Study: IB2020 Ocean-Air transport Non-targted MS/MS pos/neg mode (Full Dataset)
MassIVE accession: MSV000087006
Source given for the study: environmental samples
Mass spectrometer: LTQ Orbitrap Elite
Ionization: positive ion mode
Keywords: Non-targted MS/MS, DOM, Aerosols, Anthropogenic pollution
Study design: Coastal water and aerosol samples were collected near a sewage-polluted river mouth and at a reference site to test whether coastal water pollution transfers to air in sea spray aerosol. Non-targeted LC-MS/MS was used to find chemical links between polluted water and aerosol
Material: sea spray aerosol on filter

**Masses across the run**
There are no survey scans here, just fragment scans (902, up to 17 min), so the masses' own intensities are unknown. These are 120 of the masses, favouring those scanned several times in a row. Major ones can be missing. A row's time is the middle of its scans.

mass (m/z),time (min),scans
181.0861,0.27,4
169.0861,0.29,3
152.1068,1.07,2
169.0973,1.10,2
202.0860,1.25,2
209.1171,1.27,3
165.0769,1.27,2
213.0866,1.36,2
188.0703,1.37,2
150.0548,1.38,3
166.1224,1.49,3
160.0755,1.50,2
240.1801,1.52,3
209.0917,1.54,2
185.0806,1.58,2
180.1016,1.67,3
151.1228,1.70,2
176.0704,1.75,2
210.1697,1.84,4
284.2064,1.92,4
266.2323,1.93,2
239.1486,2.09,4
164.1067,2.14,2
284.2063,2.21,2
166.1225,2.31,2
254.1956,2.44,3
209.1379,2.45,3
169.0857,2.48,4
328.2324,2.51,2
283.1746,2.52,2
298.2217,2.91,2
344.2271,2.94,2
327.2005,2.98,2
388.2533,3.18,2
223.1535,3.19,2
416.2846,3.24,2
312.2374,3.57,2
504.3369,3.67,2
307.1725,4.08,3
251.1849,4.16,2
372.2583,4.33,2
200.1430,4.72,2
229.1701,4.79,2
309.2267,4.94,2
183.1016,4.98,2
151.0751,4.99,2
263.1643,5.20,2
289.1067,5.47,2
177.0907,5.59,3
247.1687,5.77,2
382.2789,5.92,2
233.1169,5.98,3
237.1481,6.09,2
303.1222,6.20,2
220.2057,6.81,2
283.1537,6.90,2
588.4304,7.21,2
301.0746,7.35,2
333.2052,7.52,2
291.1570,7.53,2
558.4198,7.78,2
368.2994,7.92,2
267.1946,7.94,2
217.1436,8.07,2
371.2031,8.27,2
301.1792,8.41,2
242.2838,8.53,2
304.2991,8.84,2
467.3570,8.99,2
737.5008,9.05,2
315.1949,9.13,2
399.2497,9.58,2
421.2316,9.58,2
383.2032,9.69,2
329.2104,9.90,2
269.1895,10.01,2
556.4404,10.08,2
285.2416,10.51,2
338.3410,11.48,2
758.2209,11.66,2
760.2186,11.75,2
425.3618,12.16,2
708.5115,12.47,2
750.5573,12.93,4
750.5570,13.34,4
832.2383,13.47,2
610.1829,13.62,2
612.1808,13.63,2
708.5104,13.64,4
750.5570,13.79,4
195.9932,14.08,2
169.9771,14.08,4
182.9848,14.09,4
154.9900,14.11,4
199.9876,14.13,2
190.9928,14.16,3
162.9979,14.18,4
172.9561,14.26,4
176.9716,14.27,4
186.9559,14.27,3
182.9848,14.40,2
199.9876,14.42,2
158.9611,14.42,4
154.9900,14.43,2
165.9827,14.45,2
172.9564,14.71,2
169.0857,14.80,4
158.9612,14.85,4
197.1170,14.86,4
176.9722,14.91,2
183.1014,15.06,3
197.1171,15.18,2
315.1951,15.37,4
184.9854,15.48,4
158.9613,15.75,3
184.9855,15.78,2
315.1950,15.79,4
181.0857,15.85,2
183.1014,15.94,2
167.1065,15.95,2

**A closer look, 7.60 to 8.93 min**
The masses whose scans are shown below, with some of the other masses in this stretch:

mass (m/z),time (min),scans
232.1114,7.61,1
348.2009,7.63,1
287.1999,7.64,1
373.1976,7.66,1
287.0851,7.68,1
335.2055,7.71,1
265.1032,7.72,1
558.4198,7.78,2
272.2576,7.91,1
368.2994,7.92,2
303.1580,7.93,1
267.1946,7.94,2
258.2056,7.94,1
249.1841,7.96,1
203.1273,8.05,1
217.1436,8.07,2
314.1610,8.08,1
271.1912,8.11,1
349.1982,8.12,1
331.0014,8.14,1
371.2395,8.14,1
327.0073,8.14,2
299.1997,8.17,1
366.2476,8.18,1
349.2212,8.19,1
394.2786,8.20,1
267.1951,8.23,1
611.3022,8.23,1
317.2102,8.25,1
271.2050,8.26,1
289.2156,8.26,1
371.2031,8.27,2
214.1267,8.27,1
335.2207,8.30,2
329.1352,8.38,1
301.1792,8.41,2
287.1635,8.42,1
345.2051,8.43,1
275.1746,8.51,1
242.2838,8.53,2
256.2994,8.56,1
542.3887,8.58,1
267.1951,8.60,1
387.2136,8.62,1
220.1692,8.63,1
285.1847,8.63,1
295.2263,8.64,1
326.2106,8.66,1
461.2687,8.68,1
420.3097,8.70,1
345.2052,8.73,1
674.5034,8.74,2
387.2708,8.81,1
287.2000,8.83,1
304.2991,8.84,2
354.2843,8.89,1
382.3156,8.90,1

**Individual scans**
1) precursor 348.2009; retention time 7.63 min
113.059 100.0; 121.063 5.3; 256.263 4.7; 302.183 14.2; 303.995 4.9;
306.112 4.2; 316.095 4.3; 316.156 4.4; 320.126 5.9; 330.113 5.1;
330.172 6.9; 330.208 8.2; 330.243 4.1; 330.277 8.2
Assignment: Best ion formula, uncertain: C16H30NO7+. This scan alone may not settle the call.
Peak formulas, by exact mass:
  113.059 = C6H9O2+

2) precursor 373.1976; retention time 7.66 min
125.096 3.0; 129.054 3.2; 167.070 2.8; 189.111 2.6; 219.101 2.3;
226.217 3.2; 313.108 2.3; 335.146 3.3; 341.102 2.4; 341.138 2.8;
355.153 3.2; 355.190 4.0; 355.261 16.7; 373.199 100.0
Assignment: Best ion formula, uncertain: C20H30NaO5+.

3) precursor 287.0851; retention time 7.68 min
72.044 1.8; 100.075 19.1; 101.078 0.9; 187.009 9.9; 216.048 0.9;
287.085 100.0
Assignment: Small ions: 100.075 C5H10NO+, 72.044 C3H6NO+.

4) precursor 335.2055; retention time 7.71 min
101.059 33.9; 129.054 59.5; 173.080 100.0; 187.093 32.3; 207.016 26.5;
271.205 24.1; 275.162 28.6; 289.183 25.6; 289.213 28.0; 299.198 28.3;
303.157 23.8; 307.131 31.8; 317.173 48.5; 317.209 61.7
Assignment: Ion C16H31O7+, likely [M+H]+ of C16H30O7; structure open.

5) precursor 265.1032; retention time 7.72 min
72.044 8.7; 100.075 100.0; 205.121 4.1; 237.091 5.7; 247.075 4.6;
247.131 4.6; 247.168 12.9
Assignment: Small ions: 100.075 C5H10NO+, 72.044 C3H6NO+. Tentative formulas, best first: C10H21N2O2S2+ 0.10.

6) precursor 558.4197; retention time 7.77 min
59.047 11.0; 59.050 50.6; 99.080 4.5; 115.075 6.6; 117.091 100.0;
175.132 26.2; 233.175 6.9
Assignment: Likely PPG (9), CC(O)COC(C)COC(C)COC(C)COC(C)COC(C)COC(C)COC(C)COC(C)CO (C27H56O10, [M+NH4]+). Class: Organooxygen compounds.
Peak formulas, by exact mass:
  59.050 = C3H7O+
  99.080 = C6H11O+
  115.075 = C6H11O2+
  117.091 = C6H13O2+
  175.132 = C9H19O3+
  233.175 = C12H25O4+
Possible structures for C27H56O10 [M+NH4]+ (probability):
  PPG (9), CC(O)COC(C)COC(C)COC(C)COC(C)COC(C)COC(C)COC(C)COC(C)CO 70%
  not listed 30%

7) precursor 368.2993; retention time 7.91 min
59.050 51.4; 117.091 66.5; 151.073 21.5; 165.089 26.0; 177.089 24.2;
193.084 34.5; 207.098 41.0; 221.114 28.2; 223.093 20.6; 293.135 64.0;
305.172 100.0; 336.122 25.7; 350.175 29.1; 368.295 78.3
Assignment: Small ions: 117.091 C6H13O2+.

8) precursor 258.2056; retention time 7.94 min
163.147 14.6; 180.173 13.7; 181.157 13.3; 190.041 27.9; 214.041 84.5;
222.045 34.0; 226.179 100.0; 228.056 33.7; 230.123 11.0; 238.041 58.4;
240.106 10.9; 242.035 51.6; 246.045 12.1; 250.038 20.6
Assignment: The ion is C14H28NO3+. This scan alone may not settle the call.

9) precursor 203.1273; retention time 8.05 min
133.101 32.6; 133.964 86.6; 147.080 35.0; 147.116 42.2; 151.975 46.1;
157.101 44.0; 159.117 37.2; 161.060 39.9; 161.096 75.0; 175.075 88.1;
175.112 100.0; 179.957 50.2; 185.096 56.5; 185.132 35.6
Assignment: Best ion formula, uncertain: C10H19O4+. Possibly formed in the source.

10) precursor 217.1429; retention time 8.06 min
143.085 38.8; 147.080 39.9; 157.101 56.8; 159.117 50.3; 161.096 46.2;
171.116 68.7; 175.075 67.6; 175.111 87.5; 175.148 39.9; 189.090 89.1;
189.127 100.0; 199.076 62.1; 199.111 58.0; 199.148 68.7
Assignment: Ion C11H21O4+, likely [M+H]+ of C11H20O4; structure open.

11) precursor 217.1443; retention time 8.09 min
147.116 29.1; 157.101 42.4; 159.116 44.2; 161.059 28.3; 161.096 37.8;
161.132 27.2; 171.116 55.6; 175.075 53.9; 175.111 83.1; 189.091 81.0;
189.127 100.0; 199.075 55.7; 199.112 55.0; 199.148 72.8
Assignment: Small ions: 171.116 C13H15+, 161.132 C12H17+, 159.116 C12H15+, 157.101 C12H13+, 147.116 C11H15+.

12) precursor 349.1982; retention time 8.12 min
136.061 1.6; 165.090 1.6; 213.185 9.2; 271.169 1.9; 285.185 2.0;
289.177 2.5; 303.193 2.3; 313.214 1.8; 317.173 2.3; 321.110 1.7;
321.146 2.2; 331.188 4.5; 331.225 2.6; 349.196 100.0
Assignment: Best ion formula, uncertain: C18H30NaO5+. Another ion of the same compound would help confirm this.
Peak formulas, by exact mass:
  165.090 = C10H13O2+
  213.185 = C13H25O2+
  271.169 = C18H23O2+
  289.177 = C16H26NaO3+
  303.193 = C17H28NaO3+
  349.196 = precursor

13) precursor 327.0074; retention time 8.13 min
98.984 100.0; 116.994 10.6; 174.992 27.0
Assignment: Best ion formula, uncertain: C9H19Cl3O4P+. Class: Organic phosphoric acids and derivatives.

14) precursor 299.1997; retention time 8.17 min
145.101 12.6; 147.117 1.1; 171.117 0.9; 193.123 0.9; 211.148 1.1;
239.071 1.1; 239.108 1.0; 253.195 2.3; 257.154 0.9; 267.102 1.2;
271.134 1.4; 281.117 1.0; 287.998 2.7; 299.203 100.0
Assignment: Neutral losses: CH2O2 to 253.195. Tentative formulas, best first: C20H27O2+ 0.78. Assuming C20H27O2+: fragment formulas: 253.195 C19H25+, 211.148 C16H19+, 171.117 C13H15+, 147.117 C11H15+, 145.101 C11H13+.

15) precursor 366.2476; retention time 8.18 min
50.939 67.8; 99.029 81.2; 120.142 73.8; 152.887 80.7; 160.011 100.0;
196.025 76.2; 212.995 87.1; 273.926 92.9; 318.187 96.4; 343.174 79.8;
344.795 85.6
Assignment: The ion is C17H36NO7+. This scan alone may not settle the call.

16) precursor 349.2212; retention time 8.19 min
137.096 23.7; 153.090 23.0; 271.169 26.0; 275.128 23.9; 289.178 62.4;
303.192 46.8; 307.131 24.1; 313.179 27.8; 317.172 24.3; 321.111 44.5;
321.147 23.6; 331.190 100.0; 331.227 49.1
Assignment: Best ion formula, uncertain: C17H33O7+. Another ion of the same compound would help confirm this.

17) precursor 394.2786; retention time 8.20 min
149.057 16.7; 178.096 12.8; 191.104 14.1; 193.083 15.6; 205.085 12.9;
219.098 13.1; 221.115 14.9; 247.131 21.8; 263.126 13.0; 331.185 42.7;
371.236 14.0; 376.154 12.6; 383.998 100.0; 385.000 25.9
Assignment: Unassigned.

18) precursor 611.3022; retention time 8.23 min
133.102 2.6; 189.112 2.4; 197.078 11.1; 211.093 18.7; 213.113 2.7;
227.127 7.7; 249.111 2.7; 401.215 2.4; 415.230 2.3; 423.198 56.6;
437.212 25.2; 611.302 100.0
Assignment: Best ion formula, uncertain: C29H48NaO12+.
Peak formulas, by exact mass:
  189.112 = C9H17O4+
  197.078 = C8H14NaO4+
  211.093 = C9H16NaO4+
  227.127 = C12H19O4+
  249.111 = C14H17O4+
  401.215 = C20H33O8+
  415.230 = C21H35O8+
  423.198 = C20H32NaO8+
  437.212 = C21H34NaO8+
  611.302 = precursor

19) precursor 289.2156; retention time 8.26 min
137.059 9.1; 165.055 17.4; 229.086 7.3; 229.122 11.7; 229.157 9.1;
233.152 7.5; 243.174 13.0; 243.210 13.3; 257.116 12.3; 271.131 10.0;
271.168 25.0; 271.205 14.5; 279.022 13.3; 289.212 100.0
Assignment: Best ion formula, uncertain: C19H29O2+.

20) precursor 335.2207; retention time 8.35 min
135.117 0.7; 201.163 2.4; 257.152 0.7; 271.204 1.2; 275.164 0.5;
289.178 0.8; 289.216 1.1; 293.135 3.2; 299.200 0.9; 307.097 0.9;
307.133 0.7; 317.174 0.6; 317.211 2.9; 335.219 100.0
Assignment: Ion C20H31O4+, likely [M+H]+ of C20H30O4; structure open.
Peak formulas, by exact mass:
  135.117 = C10H15+
  201.163 = C15H21+
  257.152 = C17H21O2+
  275.164 = C17H23O3+
  289.178 = C18H25O3+
  289.216 = C19H29O2+
  299.200 = C20H27O2+
  317.211 = C20H29O3+
  335.219 = precursor

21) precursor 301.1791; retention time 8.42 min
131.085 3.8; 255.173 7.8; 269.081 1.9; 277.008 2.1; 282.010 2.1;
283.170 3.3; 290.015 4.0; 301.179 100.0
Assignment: Ion C19H25O3+, likely [M+H]+ of C19H24O3; structure open.

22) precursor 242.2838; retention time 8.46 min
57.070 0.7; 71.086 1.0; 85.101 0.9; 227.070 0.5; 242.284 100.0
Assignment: The ion is C16H36N+. Class: Organonitrogen compounds.
Peak formulas, by exact mass:
  57.070 = C4H9+
  71.086 = C5H11+
  85.101 = C6H13+
  242.284 = precursor

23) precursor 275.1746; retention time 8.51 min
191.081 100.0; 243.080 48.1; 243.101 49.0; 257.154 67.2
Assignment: The ion is C16H23N2O2+. This scan alone may not settle the call.

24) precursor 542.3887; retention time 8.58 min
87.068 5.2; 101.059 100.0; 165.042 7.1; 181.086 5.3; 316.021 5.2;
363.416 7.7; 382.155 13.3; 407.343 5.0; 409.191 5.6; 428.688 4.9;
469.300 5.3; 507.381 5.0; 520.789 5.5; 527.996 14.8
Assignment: Ion C26H56NO10+, likely [M+NH4]+ of C26H52O10; structure open. This scan alone may not settle the call.
Peak formulas, by exact mass:
  101.059 = C5H9O2+
  181.086 = C10H13O3+
  469.300 = C22H45O10+
Possible structures for C26H52O10 [M+NH4]+ (probability):
  CC(=O)OCC(C)OCC(C)OCC(C)OCC(C)OCC(C)OCC(C)OCC(C)OCC(C)O (in silico) 11%
  CC(=O)OCCCOCCCOCCCOCCCOCCCOCCCOCCCOCCCO 6%
  not listed 83%

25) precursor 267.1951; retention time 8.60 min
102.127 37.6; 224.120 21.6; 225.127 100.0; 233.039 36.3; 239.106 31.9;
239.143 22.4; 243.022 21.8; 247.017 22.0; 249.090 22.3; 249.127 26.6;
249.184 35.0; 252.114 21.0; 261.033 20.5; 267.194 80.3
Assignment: The ion is C16H27O3+. This scan alone may not settle the call.

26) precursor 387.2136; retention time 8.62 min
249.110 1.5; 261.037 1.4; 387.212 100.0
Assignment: Best ion formula, uncertain: C21H32NaO5+. This scan alone may not settle the call.
Peak formulas, by exact mass:
  249.110 = C12H18NaO4+
  387.212 = precursor
Possible structures for C21H32O5 [M+Na]+ (probability):
  Tetrahydrocortisone, CC12CCC(O)CC1CCC1C2C(=O)CC2(C)C1CCC2(O)C(=O)CO 19%
  not listed 81%

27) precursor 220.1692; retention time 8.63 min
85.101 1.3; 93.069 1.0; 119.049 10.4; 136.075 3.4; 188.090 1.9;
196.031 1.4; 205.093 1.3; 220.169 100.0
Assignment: Ion C14H22NO+, likely [M+H]+ of C14H21NO; structure open.
Peak formulas, by exact mass:
  85.101 = C6H13+
  93.069 = C7H9+
  119.049 = C8H7O+
  136.075 = C8H10NO+
  220.169 = precursor

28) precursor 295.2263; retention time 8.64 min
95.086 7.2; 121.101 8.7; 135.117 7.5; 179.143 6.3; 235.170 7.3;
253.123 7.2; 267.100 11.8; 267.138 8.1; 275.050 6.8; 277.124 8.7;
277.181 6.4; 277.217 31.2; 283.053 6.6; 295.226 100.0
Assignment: The ion is C18H31O3+.

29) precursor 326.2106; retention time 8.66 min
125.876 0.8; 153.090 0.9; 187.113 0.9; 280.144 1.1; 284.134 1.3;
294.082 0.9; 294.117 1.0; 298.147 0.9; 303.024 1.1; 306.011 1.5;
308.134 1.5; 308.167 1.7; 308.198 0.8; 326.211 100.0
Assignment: Best ion formula, uncertain: C21H28NO2+.

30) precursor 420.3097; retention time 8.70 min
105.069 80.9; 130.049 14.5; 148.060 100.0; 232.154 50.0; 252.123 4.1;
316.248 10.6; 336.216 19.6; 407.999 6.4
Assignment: Ion C25H42NO4+, likely [M+H]+ of C25H41NO4; structure open. Class: Carboxylic acids and derivatives.
Peak formulas, by exact mass:
  105.069 = C8H9+
  130.049 = C5H8NO3+
  148.060 = C5H10NO4+
  232.154 = C11H22NO4+
  252.123 = C13H18NO4+
  316.248 = C17H34NO4+
  336.216 = C19H30NO4+

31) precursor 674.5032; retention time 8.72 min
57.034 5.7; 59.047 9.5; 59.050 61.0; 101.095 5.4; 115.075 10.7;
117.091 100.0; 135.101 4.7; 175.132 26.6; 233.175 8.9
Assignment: Likely PPG (11), CC(O)COC(C)COC(C)COC(C)COC(C)COC(C)COC(C)COC(C)COC(C)COC(C)COC(C)CO (C33H68O12, [M+NH4]+). Class: Organooxygen compounds.
Peak formulas, by exact mass:
  57.034 = C3H5O+
  59.050 = C3H7O+
  101.095 = C6H13O+
  115.075 = C6H11O2+
  117.091 = C6H13O2+
  135.101 = C6H15O3+
  175.132 = C9H19O3+
  233.175 = C12H25O4+
Possible structures for C33H68O12 [M+NH4]+ (probability):
  PPG (11), CC(O)COC(C)COC(C)COC(C)COC(C)COC(C)COC(C)COC(C)COC(C)COC(C)COC(C)CO 88%
  not listed 12%

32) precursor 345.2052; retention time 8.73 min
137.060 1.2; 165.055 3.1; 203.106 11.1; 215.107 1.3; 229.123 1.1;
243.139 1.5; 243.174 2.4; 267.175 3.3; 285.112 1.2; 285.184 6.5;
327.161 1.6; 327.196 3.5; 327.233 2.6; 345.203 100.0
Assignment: Ion C21H29O4+, likely [M+H]+ of C21H28O4; structure open. Class: Prenol lipids.
Peak formulas, by exact mass:
  137.060 = C8H9O2+
  165.055 = C9H9O3+
  203.106 = C13H15O2+
  215.107 = C14H15O2+
  243.174 = C17H23O+
  285.184 = C19H25O2+
  345.203 = precursor
Possible structures for C21H28O4 [M+H]+ (probability):
  COC(=O)C1(C)CCCC2(C)c3ccc(C(C)C)cc3OC(=O)CC12 7%
  COC(=O)C1(C)CCCC2(C)c3cc(O)c(C(C)C)cc3C(=O)CC12 4%
  COC(=O)C1(C)CCCC2(C)C3=C(CCC12)C(C(C)C)=CC(=O)C3=O 3%
  Methyl 15-hydroxy-7-oxodehydroabietate, COC(=O)C1(C)CCCC2(C)c3ccc(C(C)(C)O)cc3C(=O)CC12 3%
  not listed 83%

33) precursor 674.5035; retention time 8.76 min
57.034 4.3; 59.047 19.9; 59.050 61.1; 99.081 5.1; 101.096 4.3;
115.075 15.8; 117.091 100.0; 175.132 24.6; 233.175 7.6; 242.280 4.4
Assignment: Likely PPG (11), CC(O)COC(C)COC(C)COC(C)COC(C)COC(C)COC(C)COC(C)COC(C)COC(C)COC(C)CO (C33H68O12, [M+NH4]+). Class: Organooxygen compounds.
Peak formulas, by exact mass:
  57.034 = C3H5O+
  59.050 = C3H7O+
  99.081 = C6H11O+
  101.096 = C6H13O+
  115.075 = C6H11O2+
  117.091 = C6H13O2+
  175.132 = C9H19O3+
Possible structures for C33H68O12 [M+NH4]+ (probability):
  PPG (11), CC(O)COC(C)COC(C)COC(C)COC(C)COC(C)COC(C)COC(C)COC(C)COC(C)COC(C)CO 88%
  not listed 12%

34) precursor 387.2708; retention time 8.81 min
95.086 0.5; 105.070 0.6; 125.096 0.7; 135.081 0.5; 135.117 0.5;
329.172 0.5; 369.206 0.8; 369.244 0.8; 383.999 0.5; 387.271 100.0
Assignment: Best ion formula, uncertain: C19H40NaO6+. Another ion of the same compound would help confirm this.
Peak formulas, by exact mass:
  95.086 = C7H11+
  105.070 = C8H9+
  125.096 = C8H13O+
  135.081 = C9H11O+
  135.117 = C10H15+
  387.271 = precursor

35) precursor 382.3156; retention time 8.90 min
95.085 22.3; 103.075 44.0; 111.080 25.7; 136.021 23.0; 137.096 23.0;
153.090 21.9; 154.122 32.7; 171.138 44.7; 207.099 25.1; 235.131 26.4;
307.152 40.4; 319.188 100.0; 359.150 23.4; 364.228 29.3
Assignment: Best ion formula, uncertain: C19H44NO6+. Another ion of the same compound would help confirm this.

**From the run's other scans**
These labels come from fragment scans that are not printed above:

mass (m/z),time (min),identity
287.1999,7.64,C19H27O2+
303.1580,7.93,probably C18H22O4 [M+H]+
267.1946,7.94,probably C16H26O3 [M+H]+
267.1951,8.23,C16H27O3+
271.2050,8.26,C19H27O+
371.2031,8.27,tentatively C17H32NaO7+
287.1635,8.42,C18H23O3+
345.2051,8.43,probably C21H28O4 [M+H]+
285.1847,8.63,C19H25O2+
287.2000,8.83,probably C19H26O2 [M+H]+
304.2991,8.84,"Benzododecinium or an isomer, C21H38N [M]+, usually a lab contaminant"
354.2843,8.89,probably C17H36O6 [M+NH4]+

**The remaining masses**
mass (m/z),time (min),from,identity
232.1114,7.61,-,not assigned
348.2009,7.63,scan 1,tentatively C16H30NO7+
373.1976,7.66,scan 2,tentatively C20H30NaO5+
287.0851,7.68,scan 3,not assigned
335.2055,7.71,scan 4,probably C16H30O7 [M+H]+
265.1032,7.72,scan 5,not assigned
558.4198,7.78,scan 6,"likely PPG (9), C27H56O10 [M+NH4]+, usually a lab contaminant"
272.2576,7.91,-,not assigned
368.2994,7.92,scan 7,not assigned
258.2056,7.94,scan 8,probably C14H28NO3+
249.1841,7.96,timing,probably [M+H-H2O]+ of the molecule that gives 267.1946 (C16H26O3)
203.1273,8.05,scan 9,tentatively C10H19O4+
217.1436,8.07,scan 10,probably C11H20O4 [M+H]+
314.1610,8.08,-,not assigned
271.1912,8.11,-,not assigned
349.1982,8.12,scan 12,tentatively C18H30NaO5+
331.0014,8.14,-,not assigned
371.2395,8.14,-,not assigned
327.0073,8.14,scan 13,tentatively C9H19Cl3O4P+
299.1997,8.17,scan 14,not assigned
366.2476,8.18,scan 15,probably C17H36NO7+
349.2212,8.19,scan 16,tentatively C17H33O7+
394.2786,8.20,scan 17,not assigned
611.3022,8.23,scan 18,tentatively C29H48NaO12+
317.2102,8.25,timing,probably [M+H-H2O]+ of the molecule that gives 335.2207 (C20H30O4)
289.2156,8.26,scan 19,tentatively C19H29O2+
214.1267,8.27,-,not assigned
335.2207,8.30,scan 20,probably C20H30O4 [M+H]+
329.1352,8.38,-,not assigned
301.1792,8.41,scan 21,probably C19H24O3 [M+H]+
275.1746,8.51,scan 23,probably C16H23N2O2+
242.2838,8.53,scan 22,C16H36N+
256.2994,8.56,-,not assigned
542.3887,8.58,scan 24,probably C26H52O10 [M+NH4]+
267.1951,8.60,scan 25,probably C16H27O3+
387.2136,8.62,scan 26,tentatively C21H32NaO5+
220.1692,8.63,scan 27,probably C14H21NO [M+H]+
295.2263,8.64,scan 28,probably C18H31O3+
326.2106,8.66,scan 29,tentatively C21H28NO2+
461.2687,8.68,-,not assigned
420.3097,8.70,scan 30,probably C25H41NO4 [M+H]+
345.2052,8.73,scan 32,probably C21H28O4 [M+H]+
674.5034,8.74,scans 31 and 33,"likely PPG (11), C33H68O12 [M+NH4]+, usually a lab contaminant"
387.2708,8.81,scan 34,tentatively C19H40NaO6+
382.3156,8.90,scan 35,tentatively C19H44NO6+

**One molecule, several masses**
- At 7.94 min, 2 masses probably come from one molecule, C16H26O3: 267.1946 [M+H]+ and 249.1841 [M+H-H2O]+.
- At 8.30 min, 2 masses probably come from one molecule, C20H30O4: 335.2207 [M+H]+ and 317.2102 [M+H-H2O]+.